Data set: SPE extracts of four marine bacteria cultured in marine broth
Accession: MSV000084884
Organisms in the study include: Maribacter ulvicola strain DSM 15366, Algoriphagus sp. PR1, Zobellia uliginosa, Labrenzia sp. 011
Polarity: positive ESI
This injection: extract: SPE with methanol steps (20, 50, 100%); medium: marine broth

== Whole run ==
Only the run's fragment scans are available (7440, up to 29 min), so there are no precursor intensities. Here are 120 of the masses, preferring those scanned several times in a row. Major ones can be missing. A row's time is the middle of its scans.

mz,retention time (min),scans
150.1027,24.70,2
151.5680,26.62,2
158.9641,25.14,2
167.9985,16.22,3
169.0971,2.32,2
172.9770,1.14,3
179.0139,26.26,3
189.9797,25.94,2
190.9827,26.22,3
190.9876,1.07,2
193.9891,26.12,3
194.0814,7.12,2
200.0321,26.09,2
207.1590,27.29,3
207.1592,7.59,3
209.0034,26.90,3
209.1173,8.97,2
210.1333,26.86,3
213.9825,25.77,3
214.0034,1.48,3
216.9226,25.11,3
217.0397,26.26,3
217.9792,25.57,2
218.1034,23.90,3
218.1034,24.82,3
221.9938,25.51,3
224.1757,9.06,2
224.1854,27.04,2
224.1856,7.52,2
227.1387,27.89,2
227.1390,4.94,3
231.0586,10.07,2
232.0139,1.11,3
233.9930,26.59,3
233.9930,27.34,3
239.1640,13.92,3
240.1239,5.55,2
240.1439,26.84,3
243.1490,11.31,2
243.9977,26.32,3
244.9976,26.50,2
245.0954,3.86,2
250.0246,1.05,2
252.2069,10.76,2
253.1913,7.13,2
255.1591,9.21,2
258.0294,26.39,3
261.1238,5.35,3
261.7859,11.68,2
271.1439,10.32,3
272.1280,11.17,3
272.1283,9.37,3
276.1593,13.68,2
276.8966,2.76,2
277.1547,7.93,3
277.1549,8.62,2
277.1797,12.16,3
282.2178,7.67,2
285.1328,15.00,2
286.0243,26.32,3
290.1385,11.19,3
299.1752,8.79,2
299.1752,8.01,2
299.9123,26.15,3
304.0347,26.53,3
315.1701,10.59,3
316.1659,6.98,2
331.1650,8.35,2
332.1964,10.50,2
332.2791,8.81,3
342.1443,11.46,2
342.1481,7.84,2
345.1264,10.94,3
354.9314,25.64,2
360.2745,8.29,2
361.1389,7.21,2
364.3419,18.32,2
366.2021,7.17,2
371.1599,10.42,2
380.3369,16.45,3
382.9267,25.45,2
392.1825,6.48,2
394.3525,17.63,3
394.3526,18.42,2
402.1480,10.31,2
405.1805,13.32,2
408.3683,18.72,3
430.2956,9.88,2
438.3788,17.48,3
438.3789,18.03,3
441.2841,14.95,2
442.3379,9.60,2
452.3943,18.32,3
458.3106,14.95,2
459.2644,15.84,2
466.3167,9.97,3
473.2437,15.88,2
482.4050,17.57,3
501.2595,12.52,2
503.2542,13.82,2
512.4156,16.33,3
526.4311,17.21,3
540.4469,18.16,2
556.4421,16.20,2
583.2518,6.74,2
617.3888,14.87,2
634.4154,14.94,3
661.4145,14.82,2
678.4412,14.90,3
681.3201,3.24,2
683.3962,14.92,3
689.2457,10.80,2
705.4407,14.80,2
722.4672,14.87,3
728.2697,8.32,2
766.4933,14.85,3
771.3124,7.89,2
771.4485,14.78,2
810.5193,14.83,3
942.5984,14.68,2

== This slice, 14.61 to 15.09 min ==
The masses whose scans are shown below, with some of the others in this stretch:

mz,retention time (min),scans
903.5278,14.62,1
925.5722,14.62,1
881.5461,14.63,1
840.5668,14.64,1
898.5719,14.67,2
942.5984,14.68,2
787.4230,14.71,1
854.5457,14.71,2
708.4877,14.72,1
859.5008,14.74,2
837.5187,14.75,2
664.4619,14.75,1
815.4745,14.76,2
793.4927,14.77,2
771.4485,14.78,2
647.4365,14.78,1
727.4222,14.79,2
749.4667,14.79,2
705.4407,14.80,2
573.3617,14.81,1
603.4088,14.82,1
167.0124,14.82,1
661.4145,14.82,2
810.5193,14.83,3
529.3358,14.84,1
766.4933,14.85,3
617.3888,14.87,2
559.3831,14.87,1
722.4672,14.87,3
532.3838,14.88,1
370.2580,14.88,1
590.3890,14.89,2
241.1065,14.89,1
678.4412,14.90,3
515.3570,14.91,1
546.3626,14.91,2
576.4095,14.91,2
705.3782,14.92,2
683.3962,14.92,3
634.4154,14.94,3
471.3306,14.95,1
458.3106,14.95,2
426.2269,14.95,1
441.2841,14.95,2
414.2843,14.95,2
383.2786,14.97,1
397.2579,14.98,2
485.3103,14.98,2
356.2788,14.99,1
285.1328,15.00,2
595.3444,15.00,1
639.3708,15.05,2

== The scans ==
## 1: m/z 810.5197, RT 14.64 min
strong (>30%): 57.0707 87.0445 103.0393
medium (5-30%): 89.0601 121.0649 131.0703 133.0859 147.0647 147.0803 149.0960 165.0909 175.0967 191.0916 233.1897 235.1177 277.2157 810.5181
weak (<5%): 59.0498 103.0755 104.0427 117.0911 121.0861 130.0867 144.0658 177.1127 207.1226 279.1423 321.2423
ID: C40H76NO15+; most likely C40H72O15 as [M+NH4]+. No structure assigned. Confidence 0.97.
Ranked candidates for C40H72O15 [M+NH4]+: CCCCCCCCc1ccc(OCCOCCOCCOCCOCCOCCOCCOCCOCCOCCOCCOCCOCC(=O)O)cc1 (0.18) | CC(C)(C)CC(C)(C)c1ccc(OCCOCCOCCOCCOCCOCCOCCOCCOCCOCCOCCOCCOCC(=O)O)cc1 (in silico) (0.16) | something else (0.66)
Peak assignments: 57.0707 = C4H9+ | 59.0498 = C3H7O+ | 87.0445 = C4H7O2+ | 89.0601 = C4H9O2+ | 103.0393 = C4H7O3+ | 121.0649 = C8H9O+ | 131.0703 = C6H11O3+ | 133.0859 = C6H13O3+ | 147.0647 = C6H11O4+ | 147.0803 = C10H11O+ | 149.0960 = C10H13O+ | 165.0909 = C10H13O2+ | 175.0967 = C8H15O4+ | 191.0916 = C8H15O5+ | 207.1226 = C9H19O5+ | 233.1897 = C16H25O+ | 235.1177 = C10H19O6+ | 277.2157 = C18H29O2+ | 321.2423 = C20H33O3+ | 810.5181 = C40H76NO15+ precursor

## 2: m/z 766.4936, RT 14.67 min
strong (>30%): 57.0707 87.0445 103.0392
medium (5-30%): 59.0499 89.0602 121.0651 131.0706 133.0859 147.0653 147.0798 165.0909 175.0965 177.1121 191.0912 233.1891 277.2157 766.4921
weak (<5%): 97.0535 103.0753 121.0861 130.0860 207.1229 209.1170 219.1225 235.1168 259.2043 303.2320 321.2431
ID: C38H72NO14+; most likely C38H68O14 as [M+NH4]+. No structure assigned. Confidence 0.97.
Ranked candidates for C38H68O14 [M+NH4]+: CCCCCCCCc1ccc(OCCOCCOCCOCCOCCOCCOCCOCCOCCOCCOCCOCC(=O)O)cc1 (0.16) | CC(C)(C)CC(C)(C)c1ccc(OCCOCCOCCOCCOCCOCCOCCOCCOCCOCCOCCOCC(=O)O)cc1 (in silico) (0.16) | something else (0.68)
Peak assignments: 57.0707 = C4H9+ | 59.0499 = C3H7O+ | 87.0445 = C4H7O2+ | 89.0602 = C4H9O2+ | 103.0392 = C4H7O3+ | 121.0651 = C8H9O+ | 131.0706 = C6H11O3+ | 133.0859 = C6H13O3+ | 147.0653 = C6H11O4+ | 147.0798 = C10H11O+ | 165.0909 = C10H13O2+ | 175.0965 = C8H15O4+ | 177.1121 = C8H17O4+ | 191.0912 = C8H15O5+ | 233.1891 = C16H25O+ | 235.1168 = C10H19O6+ | 277.2157 = C18H29O2+ | 766.4921 = C38H72NO14+ precursor

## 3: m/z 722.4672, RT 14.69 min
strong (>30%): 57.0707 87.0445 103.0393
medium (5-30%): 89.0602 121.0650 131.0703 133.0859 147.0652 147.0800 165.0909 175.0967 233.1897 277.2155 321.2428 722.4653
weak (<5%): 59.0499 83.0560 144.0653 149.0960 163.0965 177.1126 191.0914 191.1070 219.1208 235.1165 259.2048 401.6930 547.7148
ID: Tentatively CC(C)(C)CC(C)(C)c1ccc(OCCOCCOCCOCCOCCOCCOCCOCCOCCOCCOCC(=O)O)cc1 or a related isomer (C36H64O13, [M+NH4]+). Confidence 0.53.
Ranked candidates for C36H64O13 [M+NH4]+: CC(C)(C)CC(C)(C)c1ccc(OCCOCCOCCOCCOCCOCCOCCOCCOCCOCCOCC(=O)O)cc1 (0.45) | CCCCCCCCc1ccc(OCCOCCOCCOCCOCCOCCOCCOCCOCCOCCOCC(=O)O)cc1 (0.27) | something else (0.28)
Peak assignments: 57.0707 = C4H9+ | 87.0445 = C4H7O2+ | 89.0602 = C4H9O2+ | 103.0393 = C4H7O3+ | 121.0650 = C8H9O+ | 131.0703 = C6H11O3+ | 133.0859 = C6H13O3+ | 147.0652 = C6H11O4+ | 147.0800 = C10H11O+ | 165.0909 = C10H13O2+ | 175.0967 = C8H15O4+ | 233.1897 = C16H25O+ | 277.2155 = C18H29O2+ | 321.2428 = C20H33O3+ | 722.4653 = C36H68NO13+ precursor

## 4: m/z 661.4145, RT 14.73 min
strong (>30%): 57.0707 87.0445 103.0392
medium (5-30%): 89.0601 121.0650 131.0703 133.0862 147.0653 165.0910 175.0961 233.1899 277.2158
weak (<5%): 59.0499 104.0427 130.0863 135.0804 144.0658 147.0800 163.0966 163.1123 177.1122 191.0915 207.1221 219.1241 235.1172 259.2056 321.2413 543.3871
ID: Ion formula C34H61O12+; adduct and structure open. Confidence 0.95.
Peak assignments: 57.0707 = C4H9+ | 87.0445 = C4H7O2+ | 89.0601 = C4H9O2+ | 103.0392 = C4H7O3+ | 121.0650 = C8H9O+ | 131.0703 = C6H11O3+ | 133.0862 = C6H13O3+ | 147.0653 = C6H11O4+ | 165.0910 = C10H13O2+ | 175.0961 = C8H15O4+ | 233.1899 = C16H25O+ | 277.2158 = C18H29O2+

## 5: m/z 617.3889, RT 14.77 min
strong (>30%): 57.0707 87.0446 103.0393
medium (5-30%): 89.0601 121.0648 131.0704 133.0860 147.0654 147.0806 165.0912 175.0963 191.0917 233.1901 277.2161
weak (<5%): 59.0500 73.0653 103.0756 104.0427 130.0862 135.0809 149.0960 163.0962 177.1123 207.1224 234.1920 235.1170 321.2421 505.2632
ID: Ion formula C32H57O11+; adduct and structure open. Confidence 0.99.
Peak assignments: 57.0707 = C4H9+ | 59.0500 = C3H7O+ | 87.0446 = C4H7O2+ | 89.0601 = C4H9O2+ | 103.0393 = C4H7O3+ | 121.0648 = C8H9O+ | 131.0704 = C6H11O3+ | 133.0860 = C6H13O3+ | 147.0654 = C6H11O4+ | 147.0806 = C10H11O+ | 165.0912 = C10H13O2+ | 175.0963 = C8H15O4+ | 191.0917 = C8H15O5+ | 233.1901 = C16H25O+ | 277.2161 = C18H29O2+ | 321.2421 = C20H33O3+

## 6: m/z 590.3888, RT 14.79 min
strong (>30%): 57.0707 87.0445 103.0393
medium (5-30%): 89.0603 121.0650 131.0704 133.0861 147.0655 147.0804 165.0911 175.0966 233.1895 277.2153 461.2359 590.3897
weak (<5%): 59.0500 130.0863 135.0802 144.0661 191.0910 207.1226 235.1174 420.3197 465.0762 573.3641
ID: C30H56NO10+; most likely C30H52O10 as [M+NH4]+. No structure assigned. Confidence 0.97.
Ranked candidates for C30H52O10 [M+NH4]+: CC(C)(C)CC(C)(C)c1ccc(OCCOCCOCCOCCOCCOCCOCCOCC(=O)O)cc1 (in silico) (0.18) | CCCCCCCCc1ccc(OCCOCCOCCOCCOCCOCCOCCOCC(=O)O)cc1 (0.07) | something else (0.75)
Peak assignments: 57.0707 = C4H9+ | 87.0445 = C4H7O2+ | 89.0603 = C4H9O2+ | 103.0393 = C4H7O3+ | 121.0650 = C8H9O+ | 131.0704 = C6H11O3+ | 133.0861 = C6H13O3+ | 135.0802 = C9H11O+ | 147.0655 = C6H11O4+ | 147.0804 = C10H11O+ | 165.0911 = C10H13O2+ | 175.0966 = C8H15O4+ | 233.1895 = C16H25O+ | 277.2153 = C18H29O2+ | 461.2359 = C22H37O10+ | 573.3641 = C30H53O10+ | 590.3897 = C30H56NO10+ precursor

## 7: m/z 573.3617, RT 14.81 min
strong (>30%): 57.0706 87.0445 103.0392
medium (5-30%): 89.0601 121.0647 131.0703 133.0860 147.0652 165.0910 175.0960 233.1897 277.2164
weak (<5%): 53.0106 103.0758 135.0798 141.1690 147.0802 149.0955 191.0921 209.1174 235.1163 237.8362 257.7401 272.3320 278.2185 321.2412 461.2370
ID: Appears at about the same time as scan 6, and the two masses fit one molecule, C30H52O10, as [M+NH4]+ there and [M+H]+ here. So this ion is probably C30H53O10+.
Ranked candidates for C30H52O10 [M+H]+: CCCCCCCCc1ccc(OCCOCCOCCOCCOCCOCCOCCOCC(=O)O)cc1 (0.29) | CC(C)(C)CC(C)(C)c1ccc(OCCOCCOCCOCCOCCOCCOCCOCC(=O)O)cc1 (in silico) (0.12) | something else (0.59)
Peak assignments: 57.0706 = C4H9+ | 87.0445 = C4H7O2+ | 89.0601 = C4H9O2+ | 103.0392 = C4H7O3+ | 121.0647 = C8H9O+ | 131.0703 = C6H11O3+ | 133.0860 = C6H13O3+ | 147.0652 = C6H11O4+ | 147.0802 = C10H11O+ | 165.0910 = C10H13O2+ | 175.0960 = C8H15O4+ | 233.1897 = C16H25O+ | 277.2164 = C18H29O2+

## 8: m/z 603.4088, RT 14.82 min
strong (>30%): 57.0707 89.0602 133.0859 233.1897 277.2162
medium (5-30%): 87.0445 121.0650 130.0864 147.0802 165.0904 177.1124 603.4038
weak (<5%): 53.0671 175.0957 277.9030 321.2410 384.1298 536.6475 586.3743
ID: Tentatively Igepal CA, CC(C)(C)CC(C)(C)c1ccc(OCCOCCOCCOCCOCCOCCOCCOCCOCCO)cc1 (C32H58O10, [M+H]+). Confidence 0.57.
Ranked candidates for C32H58O10 [M+H]+: Igepal CA, CC(C)(C)CC(C)(C)c1ccc(OCCOCCOCCOCCOCCOCCOCCOCCOCCO)cc1 (0.57) | something else (0.43)
Peak assignments: 57.0707 = C4H9+ | 87.0445 = C4H7O2+ | 89.0602 = C4H9O2+ | 121.0650 = C8H9O+ | 133.0859 = C6H13O3+ | 147.0802 = C10H11O+ | 165.0904 = C10H13O2+ | 177.1124 = C8H17O4+ | 233.1897 = C16H25O+ | 277.2162 = C18H29O2+ | 603.4038 = C32H59O10+ precursor

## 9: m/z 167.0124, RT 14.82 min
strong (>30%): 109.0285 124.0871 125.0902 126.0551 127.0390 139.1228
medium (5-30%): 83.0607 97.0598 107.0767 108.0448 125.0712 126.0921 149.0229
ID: Unknown.

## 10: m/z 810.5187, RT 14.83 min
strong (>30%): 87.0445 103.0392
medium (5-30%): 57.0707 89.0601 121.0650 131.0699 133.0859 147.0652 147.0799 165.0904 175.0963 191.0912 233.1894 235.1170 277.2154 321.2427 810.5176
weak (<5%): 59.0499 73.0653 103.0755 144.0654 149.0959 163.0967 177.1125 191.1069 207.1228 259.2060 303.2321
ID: C40H76NO15+; most likely C40H72O15 as [M+NH4]+. No structure assigned. Confidence 0.96.
Ranked candidates for C40H72O15 [M+NH4]+: CCCCCCCCc1ccc(OCCOCCOCCOCCOCCOCCOCCOCCOCCOCCOCCOCCOCC(=O)O)cc1 (0.18) | CC(C)(C)CC(C)(C)c1ccc(OCCOCCOCCOCCOCCOCCOCCOCCOCCOCCOCCOCCOCC(=O)O)cc1 (in silico) (0.16) | something else (0.66)
Peak assignments: 57.0707 = C4H9+ | 87.0445 = C4H7O2+ | 89.0601 = C4H9O2+ | 103.0392 = C4H7O3+ | 103.0755 = C5H11O2+ | 121.0650 = C8H9O+ | 131.0699 = C6H11O3+ | 133.0859 = C6H13O3+ | 147.0652 = C6H11O4+ | 147.0799 = C10H11O+ | 149.0959 = C10H13O+ | 165.0904 = C10H13O2+ | 175.0963 = C8H15O4+ | 177.1125 = C8H17O4+ | 191.0912 = C8H15O5+ | 233.1894 = C16H25O+ | 235.1170 = C10H19O6+ | 277.2154 = C18H29O2+ | 321.2427 = C20H33O3+ | 810.5176 = C40H76NO15+ precursor

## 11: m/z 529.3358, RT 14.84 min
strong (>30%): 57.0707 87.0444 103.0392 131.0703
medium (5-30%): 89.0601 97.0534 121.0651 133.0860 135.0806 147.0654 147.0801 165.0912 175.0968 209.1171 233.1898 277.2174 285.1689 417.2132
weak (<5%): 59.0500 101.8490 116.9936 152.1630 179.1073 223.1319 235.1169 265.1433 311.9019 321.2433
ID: C28H49O9+; most likely C28H48O9 as [M+H]+. No structure assigned. Confidence 0.97.
Ranked candidates for C28H48O9 [M+H]+: CCCCCCCCc1ccc(OCCOCCOCCOCCOCCOCCOCC(=O)O)cc1 (0.31) | CC(C)(C)CC(C)(C)c1ccc(OCCOCCOCCOCCOCCOCCOCC(=O)O)cc1 (in silico) (0.12) | something else (0.57)
Peak assignments: 57.0707 = C4H9+ | 87.0444 = C4H7O2+ | 89.0601 = C4H9O2+ | 103.0392 = C4H7O3+ | 121.0651 = C8H9O+ | 131.0703 = C6H11O3+ | 133.0860 = C6H13O3+ | 135.0806 = C9H11O+ | 147.0654 = C6H11O4+ | 147.0801 = C10H11O+ | 165.0912 = C10H13O2+ | 175.0968 = C8H15O4+ | 179.1073 = C11H15O2+ | 209.1171 = C12H17O3+ | 233.1898 = C16H25O+ | 277.2174 = C18H29O2+ | 285.1689 = C15H25O5+ | 321.2433 = C20H33O3+ | 417.2132 = C20H33O9+

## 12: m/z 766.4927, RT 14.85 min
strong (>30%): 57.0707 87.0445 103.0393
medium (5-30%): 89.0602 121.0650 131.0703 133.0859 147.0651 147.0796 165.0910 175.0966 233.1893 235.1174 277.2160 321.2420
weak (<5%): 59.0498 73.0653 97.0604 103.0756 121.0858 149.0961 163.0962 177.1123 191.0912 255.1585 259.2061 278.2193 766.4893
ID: C38H72NO14+; most likely C38H68O14 as [M+NH4]+. No structure assigned. Confidence 0.95.
Ranked candidates for C38H68O14 [M+NH4]+: CCCCCCCCc1ccc(OCCOCCOCCOCCOCCOCCOCCOCCOCCOCCOCCOCC(=O)O)cc1 (0.20) | CC(C)(C)CC(C)(C)c1ccc(OCCOCCOCCOCCOCCOCCOCCOCCOCCOCCOCCOCC(=O)O)cc1 (in silico) (0.13) | something else (0.67)
Peak assignments: 57.0707 = C4H9+ | 59.0498 = C3H7O+ | 87.0445 = C4H7O2+ | 89.0602 = C4H9O2+ | 103.0393 = C4H7O3+ | 121.0650 = C8H9O+ | 131.0703 = C6H11O3+ | 133.0859 = C6H13O3+ | 147.0651 = C6H11O4+ | 147.0796 = C10H11O+ | 165.0910 = C10H13O2+ | 175.0966 = C8H15O4+ | 177.1123 = C8H17O4+ | 191.0912 = C8H15O5+ | 233.1893 = C16H25O+ | 235.1174 = C10H19O6+ | 277.2160 = C18H29O2+ | 321.2420 = C20H33O3+ | 766.4893 = C38H72NO14+ precursor

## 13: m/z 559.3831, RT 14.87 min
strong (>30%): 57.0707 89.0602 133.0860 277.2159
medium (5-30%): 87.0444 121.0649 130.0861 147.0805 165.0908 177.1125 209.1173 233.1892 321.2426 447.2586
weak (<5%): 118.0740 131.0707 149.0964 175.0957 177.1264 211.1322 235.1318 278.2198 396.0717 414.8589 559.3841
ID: Tentatively Anapoe-X-114, CC(C)(C)CC(C)(C)c1ccc(OCCOCCOCCOCCOCCOCCOCCOCCO)cc1 (C30H54O9, [M+H]+). Confidence 0.70.
Ranked candidates for C30H54O9 [M+H]+: Anapoe-X-114, CC(C)(C)CC(C)(C)c1ccc(OCCOCCOCCOCCOCCOCCOCCOCCO)cc1 (0.70) | something else (0.30)
Peak assignments: 57.0707 = C4H9+ | 87.0444 = C4H7O2+ | 89.0602 = C4H9O2+ | 121.0649 = C8H9O+ | 133.0860 = C6H13O3+ | 147.0805 = C10H11O+ | 149.0964 = C10H13O+ | 165.0908 = C10H13O2+ | 177.1125 = C8H17O4+ | 209.1173 = C12H17O3+ | 233.1892 = C16H25O+ | 277.2159 = C18H29O2+ | 321.2426 = C20H33O3+ | 447.2586 = C22H39O9+ | 559.3841 = C30H55O9+ precursor

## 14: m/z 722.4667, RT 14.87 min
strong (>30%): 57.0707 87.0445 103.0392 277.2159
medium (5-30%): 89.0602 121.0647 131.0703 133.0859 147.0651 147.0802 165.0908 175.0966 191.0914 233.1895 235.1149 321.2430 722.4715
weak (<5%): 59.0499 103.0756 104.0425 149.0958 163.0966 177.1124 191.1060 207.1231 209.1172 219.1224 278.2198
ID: Tentatively CC(C)(C)CC(C)(C)c1ccc(OCCOCCOCCOCCOCCOCCOCCOCCOCCOCCOCC(=O)O)cc1 or a related isomer (C36H64O13, [M+NH4]+). Confidence 0.53.
Ranked candidates for C36H64O13 [M+NH4]+: CC(C)(C)CC(C)(C)c1ccc(OCCOCCOCCOCCOCCOCCOCCOCCOCCOCCOCC(=O)O)cc1 (0.45) | CCCCCCCCc1ccc(OCCOCCOCCOCCOCCOCCOCCOCCOCCOCCOCC(=O)O)cc1 (0.27) | something else (0.28)
Peak assignments: 57.0707 = C4H9+ | 59.0499 = C3H7O+ | 87.0445 = C4H7O2+ | 89.0602 = C4H9O2+ | 103.0392 = C4H7O3+ | 121.0647 = C8H9O+ | 131.0703 = C6H11O3+ | 133.0859 = C6H13O3+ | 147.0651 = C6H11O4+ | 147.0802 = C10H11O+ | 163.0966 = C7H15O4+ | 165.0908 = C10H13O2+ | 175.0966 = C8H15O4+ | 177.1124 = C8H17O4+ | 191.0914 = C8H15O5+ | 233.1895 = C16H25O+ | 277.2159 = C18H29O2+ | 321.2430 = C20H33O3+ | 722.4715 = C36H68NO13+ precursor

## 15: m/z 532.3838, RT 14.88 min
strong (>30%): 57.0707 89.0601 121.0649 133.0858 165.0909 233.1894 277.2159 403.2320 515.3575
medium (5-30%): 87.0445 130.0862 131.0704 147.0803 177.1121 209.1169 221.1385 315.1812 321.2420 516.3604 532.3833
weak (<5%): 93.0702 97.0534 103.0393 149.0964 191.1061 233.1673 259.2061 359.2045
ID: [M+NH4]+ of C28H50O8, probably CC(C)(C)CC(C)(C)c1ccc(OCCOCCOCCOCCOCCOCCOCCO)cc1. Confidence 0.74.
Ranked candidates for C28H50O8 [M+NH4]+: CC(C)(C)CC(C)(C)c1ccc(OCCOCCOCCOCCOCCOCCOCCO)cc1 (0.74) | something else (0.26)
Peak assignments: 57.0707 = C4H9+ (*C(C)(C)C) | 87.0445 = C4H7O2+ | 121.0649 = C8H9O+ | 131.0704 = C6H11O3+ | 147.0803 = C10H11O+ | 165.0909 = C10H13O2+ | 209.1169 = C12H17O3+ | 233.1894 = C16H25O+ (*CCOc1ccc(C(C)(C)CC(C)(C)C)cc1) | 277.2159 = C18H29O2+ (*CCOCCOc1ccc(C(C)(C)CC(C)(C)C)cc1) | 315.1812 = C16H27O6+ | 403.2320 = C20H35O8+ (*c1ccc(OCCOCCOCCOCCOCCOCCOCCO)cc1) | 515.3575 = C28H51O8+ | 532.3833 = C28H54NO8+ precursor

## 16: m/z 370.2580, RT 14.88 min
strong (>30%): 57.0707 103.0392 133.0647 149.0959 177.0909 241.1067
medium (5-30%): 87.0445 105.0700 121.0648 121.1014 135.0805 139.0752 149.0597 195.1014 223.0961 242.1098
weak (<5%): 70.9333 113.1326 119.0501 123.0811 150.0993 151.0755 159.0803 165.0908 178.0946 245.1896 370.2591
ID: C20H36NO5+; most likely C20H32O5 as [M+NH4]+. No structure assigned. Confidence 0.85.
Ranked candidates for C20H32O5 [M+NH4]+: CC(C)(C)CC(C)(C)c1ccc(OCCOCCOCC(=O)O)cc1 (in silico) (0.13) | CCCCCC(C)(C)c1ccc(OCCOCCOCC(=O)O)cc1 (0.10) | 2-[2-[2-(4-octylphenoxy)ethoxy]ethoxy]acetic acid, CCCCCCCCc1ccc(OCCOCCOCC(=O)O)cc1 (0.03) | something else (0.74)
Peak assignments: 57.0707 = C4H9+ | 87.0445 = C4H7O2+ | 103.0392 = C4H7O3+ | 105.0700 = C8H9+ | 121.0648 = C8H9O+ | 121.1014 = C9H13+ | 133.0647 = C9H9O+ | 135.0805 = C9H11O+ | 139.0752 = C8H11O2+ | 149.0597 = C9H9O2+ | 149.0959 = C10H13O+ | 177.0909 = C11H13O2+ | 195.1014 = C11H15O3+ | 241.1067 = C12H17O5+ | 370.2591 = C20H36NO5+ precursor

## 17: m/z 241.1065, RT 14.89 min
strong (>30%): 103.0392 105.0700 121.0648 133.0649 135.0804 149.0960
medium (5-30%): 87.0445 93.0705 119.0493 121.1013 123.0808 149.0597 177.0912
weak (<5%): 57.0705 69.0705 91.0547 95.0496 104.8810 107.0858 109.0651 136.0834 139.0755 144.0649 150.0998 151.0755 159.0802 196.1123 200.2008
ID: C12H17O5+; most likely C12H16O5 as [M+H]+. No structure assigned. Confidence 0.96.
Peak assignments: 87.0445 = C4H7O2+ | 93.0705 = C7H9+ | 103.0392 = C4H7O3+ | 105.0700 = C8H9+ | 119.0493 = C8H7O+ | 121.0648 = C8H9O+ | 121.1013 = C9H13+ | 123.0808 = C8H11O+ | 133.0649 = C9H9O+ | 135.0804 = C9H11O+ | 149.0597 = C9H9O2+ | 149.0960 = C10H13O+ | 177.0912 = C11H13O2+

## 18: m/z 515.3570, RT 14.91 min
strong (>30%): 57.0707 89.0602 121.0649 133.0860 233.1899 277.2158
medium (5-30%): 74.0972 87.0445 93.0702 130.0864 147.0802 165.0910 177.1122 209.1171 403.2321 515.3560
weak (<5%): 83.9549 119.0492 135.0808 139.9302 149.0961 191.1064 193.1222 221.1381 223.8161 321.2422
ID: Comes out with scan 15, and together they fit one molecule, C28H50O8, as [M+NH4]+ there and [M+H]+ here. [M+H]+ of C28H50O8, probably CC(C)(C)CC(C)(C)c1ccc(OCCOCCOCCOCCOCCOCCOCCO)cc1. Confidence 0.72.
Ranked candidates for C28H50O8 [M+H]+: CC(C)(C)CC(C)(C)c1ccc(OCCOCCOCCOCCOCCOCCOCCO)cc1 (0.72) | something else (0.28)
Peak assignments: 57.0707 = C4H9+ (*C(C)(C)C) | 87.0445 = C4H7O2+ | 93.0702 = C7H9+ | 121.0649 = C8H9O+ | 147.0802 = C10H11O+ | 165.0910 = C10H13O2+ | 209.1171 = C12H17O3+ | 233.1899 = C16H25O+ (*CCOc1ccc(C(C)(C)CC(C)(C)C)cc1) | 277.2158 = C18H29O2+ (*CCOCCOc1ccc(C(C)(C)CC(C)(C)C)cc1) | 321.2422 = C20H33O3+ (*CCOCCOCCOc1ccc(C(C)(C)CC(C)(C)C)cc1) | 403.2321 = C20H35O8+ (*c1ccc(OCCOCCOCCOCCOCCOCCOCCO)cc1) | 515.3560 = C28H51O8+ precursor

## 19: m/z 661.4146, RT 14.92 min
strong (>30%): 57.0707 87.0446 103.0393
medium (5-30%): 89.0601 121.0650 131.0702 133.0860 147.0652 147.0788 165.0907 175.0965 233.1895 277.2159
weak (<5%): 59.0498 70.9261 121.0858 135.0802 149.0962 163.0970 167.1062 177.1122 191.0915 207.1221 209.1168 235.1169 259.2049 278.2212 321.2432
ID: Ion formula C34H61O12+; adduct and structure open. Confidence 0.95.
Peak assignments: 57.0707 = C4H9+ | 87.0446 = C4H7O2+ | 89.0601 = C4H9O2+ | 103.0393 = C4H7O3+ | 121.0650 = C8H9O+ | 131.0702 = C6H11O3+ | 133.0860 = C6H13O3+ | 147.0652 = C6H11O4+ | 165.0907 = C10H13O2+ | 175.0965 = C8H15O4+ | 177.1122 = C8H17O4+ | 191.0915 = C8H15O5+ | 233.1895 = C16H25O+ | 277.2159 = C18H29O2+ | 321.2432 = C20H33O3+

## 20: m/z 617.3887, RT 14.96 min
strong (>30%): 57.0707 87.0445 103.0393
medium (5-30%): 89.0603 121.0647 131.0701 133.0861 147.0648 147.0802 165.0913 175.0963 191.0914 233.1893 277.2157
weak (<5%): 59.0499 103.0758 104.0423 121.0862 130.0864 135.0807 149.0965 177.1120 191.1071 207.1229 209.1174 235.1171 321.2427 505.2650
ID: Ion formula C32H57O11+; adduct and structure open. Confidence 0.99.
Peak assignments: 57.0707 = C4H9+ | 87.0445 = C4H7O2+ | 89.0603 = C4H9O2+ | 103.0393 = C4H7O3+ | 121.0647 = C8H9O+ | 131.0701 = C6H11O3+ | 133.0861 = C6H13O3+ | 147.0648 = C6H11O4+ | 147.0802 = C10H11O+ | 165.0913 = C10H13O2+ | 175.0963 = C8H15O4+ | 191.0914 = C8H15O5+ | 209.1174 = C12H17O3+ | 233.1893 = C16H25O+ | 277.2157 = C18H29O2+

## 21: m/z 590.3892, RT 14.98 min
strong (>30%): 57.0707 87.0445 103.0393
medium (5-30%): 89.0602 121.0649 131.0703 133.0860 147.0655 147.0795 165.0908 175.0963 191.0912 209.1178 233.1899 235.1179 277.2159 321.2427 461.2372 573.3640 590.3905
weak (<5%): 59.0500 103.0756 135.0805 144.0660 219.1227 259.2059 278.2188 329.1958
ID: C30H56NO10+; most likely C30H52O10 as [M+NH4]+. No structure assigned. Confidence 0.98.
Ranked candidates for C30H52O10 [M+NH4]+: CC(C)(C)CC(C)(C)c1ccc(OCCOCCOCCOCCOCCOCCOCCOCC(=O)O)cc1 (in silico) (0.18) | CCCCCCCCc1ccc(OCCOCCOCCOCCOCCOCCOCCOCC(=O)O)cc1 (0.07) | something else (0.75)
Peak assignments: 57.0707 = C4H9+ | 59.0500 = C3H7O+ | 87.0445 = C4H7O2+ | 89.0602 = C4H9O2+ | 103.0393 = C4H7O3+ | 103.0756 = C5H11O2+ | 121.0649 = C8H9O+ | 131.0703 = C6H11O3+ | 133.0860 = C6H13O3+ | 147.0655 = C6H11O4+ | 147.0795 = C10H11O+ | 165.0908 = C10H13O2+ | 175.0963 = C8H15O4+ | 191.0912 = C8H15O5+ | 209.1178 = C12H17O3+ | 219.1227 = C10H19O5+ | 233.1899 = C16H25O+ | 235.1179 = C10H19O6+ | 277.2159 = C18H29O2+ | 321.2427 = C20H33O3+ | 461.2372 = C22H37O10+ | 573.3640 = C30H53O10+ | 590.3905 = C30H56NO10+ precursor

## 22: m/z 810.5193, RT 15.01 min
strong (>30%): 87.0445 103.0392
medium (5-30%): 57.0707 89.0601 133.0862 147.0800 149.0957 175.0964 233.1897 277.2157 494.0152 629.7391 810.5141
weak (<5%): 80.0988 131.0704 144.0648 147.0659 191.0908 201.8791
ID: C40H76NO15+; most likely C40H72O15 as [M+NH4]+. No structure assigned. Confidence 0.97.
Ranked candidates for C40H72O15 [M+NH4]+: CCCCCCCCc1ccc(OCCOCCOCCOCCOCCOCCOCCOCCOCCOCCOCCOCCOCC(=O)O)cc1 (0.18) | CC(C)(C)CC(C)(C)c1ccc(OCCOCCOCCOCCOCCOCCOCCOCCOCCOCCOCCOCCOCC(=O)O)cc1 (in silico) (0.16) | something else (0.66)
Peak assignments: 57.0707 = C4H9+ | 87.0445 = C4H7O2+ | 89.0601 = C4H9O2+ | 103.0392 = C4H7O3+ | 131.0704 = C6H11O3+ | 133.0862 = C6H13O3+ | 147.0659 = C6H11O4+ | 147.0800 = C10H11O+ | 149.0957 = C10H13O+ | 175.0964 = C8H15O4+ | 191.0908 = C8H15O5+ | 233.1897 = C16H25O+ | 277.2157 = C18H29O2+ | 810.5141 = C40H76NO15+ precursor

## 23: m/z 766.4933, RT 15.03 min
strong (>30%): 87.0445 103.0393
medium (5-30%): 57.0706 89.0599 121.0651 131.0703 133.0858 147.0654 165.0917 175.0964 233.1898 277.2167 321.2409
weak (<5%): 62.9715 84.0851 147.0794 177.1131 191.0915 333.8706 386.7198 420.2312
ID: C38H72NO14+; most likely C38H68O14 as [M+NH4]+. No structure assigned. Confidence 0.98.
Ranked candidates for C38H68O14 [M+NH4]+: CCCCCCCCc1ccc(OCCOCCOCCOCCOCCOCCOCCOCCOCCOCCOCCOCC(=O)O)cc1 (0.16) | CC(C)(C)CC(C)(C)c1ccc(OCCOCCOCCOCCOCCOCCOCCOCCOCCOCCOCCOCC(=O)O)cc1 (in silico) (0.16) | something else (0.68)
Peak assignments: 57.0706 = C4H9+ | 87.0445 = C4H7O2+ | 89.0599 = C4H9O2+ | 103.0393 = C4H7O3+ | 121.0651 = C8H9O+ | 131.0703 = C6H11O3+ | 133.0858 = C6H13O3+ | 147.0654 = C6H11O4+ | 165.0917 = C10H13O2+ | 175.0964 = C8H15O4+ | 191.0915 = C8H15O5+ | 233.1898 = C16H25O+ | 277.2167 = C18H29O2+ | 321.2409 = C20H33O3+

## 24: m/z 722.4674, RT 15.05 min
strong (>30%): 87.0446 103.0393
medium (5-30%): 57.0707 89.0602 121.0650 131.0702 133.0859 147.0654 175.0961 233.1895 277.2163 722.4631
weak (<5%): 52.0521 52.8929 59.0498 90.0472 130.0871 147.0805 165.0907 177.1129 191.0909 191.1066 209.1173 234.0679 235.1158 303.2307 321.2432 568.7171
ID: Tentatively CC(C)(C)CC(C)(C)c1ccc(OCCOCCOCCOCCOCCOCCOCCOCCOCCOCCOCC(=O)O)cc1 or a related isomer (C36H64O13, [M+NH4]+). Confidence 0.53.
Ranked candidates for C36H64O13 [M+NH4]+: CC(C)(C)CC(C)(C)c1ccc(OCCOCCOCCOCCOCCOCCOCCOCCOCCOCCOCC(=O)O)cc1 (0.45) | CCCCCCCCc1ccc(OCCOCCOCCOCCOCCOCCOCCOCCOCCOCCOCC(=O)O)cc1 (0.27) | something else (0.28)
Peak assignments: 57.0707 = C4H9+ | 59.0498 = C3H7O+ | 87.0446 = C4H7O2+ | 89.0602 = C4H9O2+ | 103.0393 = C4H7O3+ | 121.0650 = C8H9O+ | 131.0702 = C6H11O3+ | 133.0859 = C6H13O3+ | 147.0654 = C6H11O4+ | 147.0805 = C10H11O+ | 165.0907 = C10H13O2+ | 175.0961 = C8H15O4+ | 233.1895 = C16H25O+ | 277.2163 = C18H29O2+ | 722.4631 = C36H68NO13+ precursor

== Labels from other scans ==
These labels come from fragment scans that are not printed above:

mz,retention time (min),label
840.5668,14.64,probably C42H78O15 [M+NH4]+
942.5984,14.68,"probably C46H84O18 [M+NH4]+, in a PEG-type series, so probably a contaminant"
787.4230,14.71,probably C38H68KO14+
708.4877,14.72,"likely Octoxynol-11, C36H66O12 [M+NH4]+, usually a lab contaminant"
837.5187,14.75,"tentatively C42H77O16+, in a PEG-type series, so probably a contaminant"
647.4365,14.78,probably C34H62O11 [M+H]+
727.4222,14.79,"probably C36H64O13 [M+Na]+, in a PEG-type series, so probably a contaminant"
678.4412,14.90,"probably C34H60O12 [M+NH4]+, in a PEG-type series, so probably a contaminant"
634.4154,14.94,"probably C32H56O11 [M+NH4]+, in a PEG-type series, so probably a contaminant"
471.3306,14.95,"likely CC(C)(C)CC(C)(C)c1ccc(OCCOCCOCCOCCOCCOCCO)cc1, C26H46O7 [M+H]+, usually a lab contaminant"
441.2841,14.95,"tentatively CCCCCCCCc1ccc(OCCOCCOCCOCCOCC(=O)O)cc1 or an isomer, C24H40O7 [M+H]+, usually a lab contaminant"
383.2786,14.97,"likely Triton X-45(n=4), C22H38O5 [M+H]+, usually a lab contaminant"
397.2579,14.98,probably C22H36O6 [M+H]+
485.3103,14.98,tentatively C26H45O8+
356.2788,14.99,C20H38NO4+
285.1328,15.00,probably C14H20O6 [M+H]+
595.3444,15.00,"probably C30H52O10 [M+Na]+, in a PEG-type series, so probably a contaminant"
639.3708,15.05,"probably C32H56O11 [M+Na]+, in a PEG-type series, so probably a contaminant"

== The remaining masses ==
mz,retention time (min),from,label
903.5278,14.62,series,"likely an ethoxylated polymer, one of a series with steps of C2H4O"
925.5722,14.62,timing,"probably [M+H]+ of the molecule that gives 942.5984 (C46H84O18), in a PEG-type series, so probably a contaminant"
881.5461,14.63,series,"likely an ethoxylated polymer, one of a series with steps of C2H4O"
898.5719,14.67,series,"likely an ethoxylated polymer, one of a series with steps of C2H4O"
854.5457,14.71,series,"likely an ethoxylated polymer, one of a series with steps of C2H4O"
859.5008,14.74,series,"likely an ethoxylated polymer, one of a series with steps of C2H4O"
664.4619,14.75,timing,probably [M+NH4]+ of the molecule that gives 647.4365 (C34H62O11)
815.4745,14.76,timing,"probably [M+Na]+ of the molecule that gives 810.5193 (C40H72O15), in a PEG-type series, so probably a contaminant"
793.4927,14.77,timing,"probably [M+H]+ of the molecule that gives 810.5193 (C40H72O15), in a PEG-type series, so probably a contaminant"
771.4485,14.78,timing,"probably [M+Na]+ of the molecule that gives 766.4933 (C38H68O14), in a PEG-type series, so probably a contaminant"
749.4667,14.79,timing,"probably [M+H]+ of the molecule that gives 766.4933 (C38H68O14), in a PEG-type series, so probably a contaminant"
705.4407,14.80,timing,"probably [M+H]+ of the molecule that gives 722.4672 (C36H64O13), usually a lab contaminant"
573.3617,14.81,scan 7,"probably C30H52O10 [M+H]+, in a PEG-type series, so probably a contaminant"
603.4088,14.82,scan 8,"tentatively Igepal CA, C32H58O10 [M+H]+, usually a lab contaminant"
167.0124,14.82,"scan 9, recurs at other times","unknown (perhaps background, or a peak's tail)"
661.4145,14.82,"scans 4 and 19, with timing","probably [M+H]+ of the molecule that gives 678.4412 (C34H60O12), in a PEG-type series, so probably a contaminant"
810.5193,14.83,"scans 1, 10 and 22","probably C40H72O15 [M+NH4]+, in a PEG-type series, so probably a contaminant"
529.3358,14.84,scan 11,probably C28H48O9 [M+H]+
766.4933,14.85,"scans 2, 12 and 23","probably C38H68O14 [M+NH4]+, in a PEG-type series, so probably a contaminant"
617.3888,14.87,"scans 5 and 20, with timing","probably [M+H]+ of the molecule that gives 634.4154 (C32H56O11), in a PEG-type series, so probably a contaminant"
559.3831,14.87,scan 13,"tentatively Anapoe-X-114, C30H54O9 [M+H]+, usually a lab contaminant"
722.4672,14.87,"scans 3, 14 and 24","tentatively CC(C)(C)CC(C)(C)c1ccc(OCCOCCOCCOCCOCCOCCOCCOCCOCCOCCOCC(=O)O)cc1 or an isomer, C36H64O13 [M+NH4]+, usually a lab contaminant"
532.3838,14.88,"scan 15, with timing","probably [M+NH4]+ of the molecule that gives 515.3570 (C28H50O8), usually a lab contaminant"
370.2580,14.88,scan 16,probably C20H32O5 [M+NH4]+
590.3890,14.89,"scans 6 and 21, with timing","probably [M+NH4]+ of the molecule that gives 573.3617 (C30H52O10), in a PEG-type series, so probably a contaminant"
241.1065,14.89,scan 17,probably C12H16O5 [M+H]+
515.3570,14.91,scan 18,"likely CC(C)(C)CC(C)(C)c1ccc(OCCOCCOCCOCCOCCOCCOCCO)cc1, C28H50O8 [M+H]+, usually a lab contaminant"
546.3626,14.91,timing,probably [M+NH4]+ of the molecule that gives 529.3358 (C28H48O9)
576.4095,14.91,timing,"probably [M+NH4]+ of the molecule that gives 559.3831 (tentatively Anapoe-X-114), usually a lab contaminant"
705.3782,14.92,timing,"probably [M+2Na-H]+ of the molecule that gives 678.4412 (C34H60O12), in a PEG-type series, so probably a contaminant"
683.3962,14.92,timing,"probably [M+Na]+ of the molecule that gives 678.4412 (C34H60O12), in a PEG-type series, so probably a contaminant"
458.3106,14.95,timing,"probably [M+NH4]+ of the molecule that gives 441.2841 (tentatively CCCCCCCCc1ccc(OCCOCCOCCOCCOCC(=O)O)cc1 or an isomer), usually a lab contaminant"
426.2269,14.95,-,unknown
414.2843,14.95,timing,probably [M+NH4]+ of the molecule that gives 397.2579 (C22H36O6)

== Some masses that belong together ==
- At 14.68 min, 2 masses probably come from one molecule, C46H84O18, in a PEG-type series, so probably a contaminant: 942.5984 [M+NH4]+ and 925.5722 [M+H]+.
- At 14.78 min, 2 masses probably come from one molecule, C34H62O11: 647.4365 [M+H]+ and 664.4619 [M+NH4]+.
- At 14.81 min, 2 masses probably come from one molecule, C30H52O10, in a PEG-type series, so probably a contaminant: 573.3617 [M+H]+ and 590.3890 [M+NH4]+.
- At 14.83 min, 3 masses probably come from one molecule, C40H72O15, in a PEG-type series, so probably a contaminant: 810.5193 [M+NH4]+, 793.4927 [M+H]+ and 815.4745 [M+Na]+.
- At 14.84 min, 2 masses probably come from one molecule, C28H48O9: 529.3358 [M+H]+ and 546.3626 [M+NH4]+.
- At 14.85 min, 3 masses probably come from one molecule, C38H68O14, in a PEG-type series, so probably a contaminant: 766.4933 [M+NH4]+, 749.4667 [M+H]+ and 771.4485 [M+Na]+.
- At 14.87 min, 2 masses probably come from one molecule, tentatively Anapoe-X-114 (C30H54O9), usually a lab contaminant: 559.3831 [M+H]+ and 576.4095 [M+NH4]+.
- At 14.87 min, 2 masses probably come from one molecule, tentatively CC(C)(C)CC(C)(C)c1ccc(OCCOCCOCCOCCOCCOCCOCCOCCOCCOCCOCC(=O)O)cc1 or an isomer (C36H64O13), usually a lab contaminant: 722.4672 [M+NH4]+ and 705.4407 [M+H]+.
- At 14.90 min, 4 masses probably come from one molecule, C34H60O12, in a PEG-type series, so probably a contaminant: 678.4412 [M+NH4]+, 661.4145 [M+H]+, 683.3962 [M+Na]+ and 705.3782 [M+2Na-H]+.
- At 14.91 min, 2 masses probably come from one molecule, likely CC(C)(C)CC(C)(C)c1ccc(OCCOCCOCCOCCOCCOCCOCCO)cc1 (C28H50O8), usually a lab contaminant: 515.3570 [M+H]+ and 532.3838 [M+NH4]+.
- At 14.94 min, 2 masses probably come from one molecule, C32H56O11, in a PEG-type series, so probably a contaminant: 634.4154 [M+NH4]+ and 617.3888 [M+H]+.
- At 14.95 min, 2 masses probably come from one molecule, tentatively CCCCCCCCc1ccc(OCCOCCOCCOCCOCC(=O)O)cc1 or an isomer (C24H40O7), usually a lab contaminant: 441.2841 [M+H]+ and 458.3106 [M+NH4]+.
- At 14.98 min, 2 masses probably come from one molecule, C22H36O6: 397.2579 [M+H]+ and 414.2843 [M+NH4]+.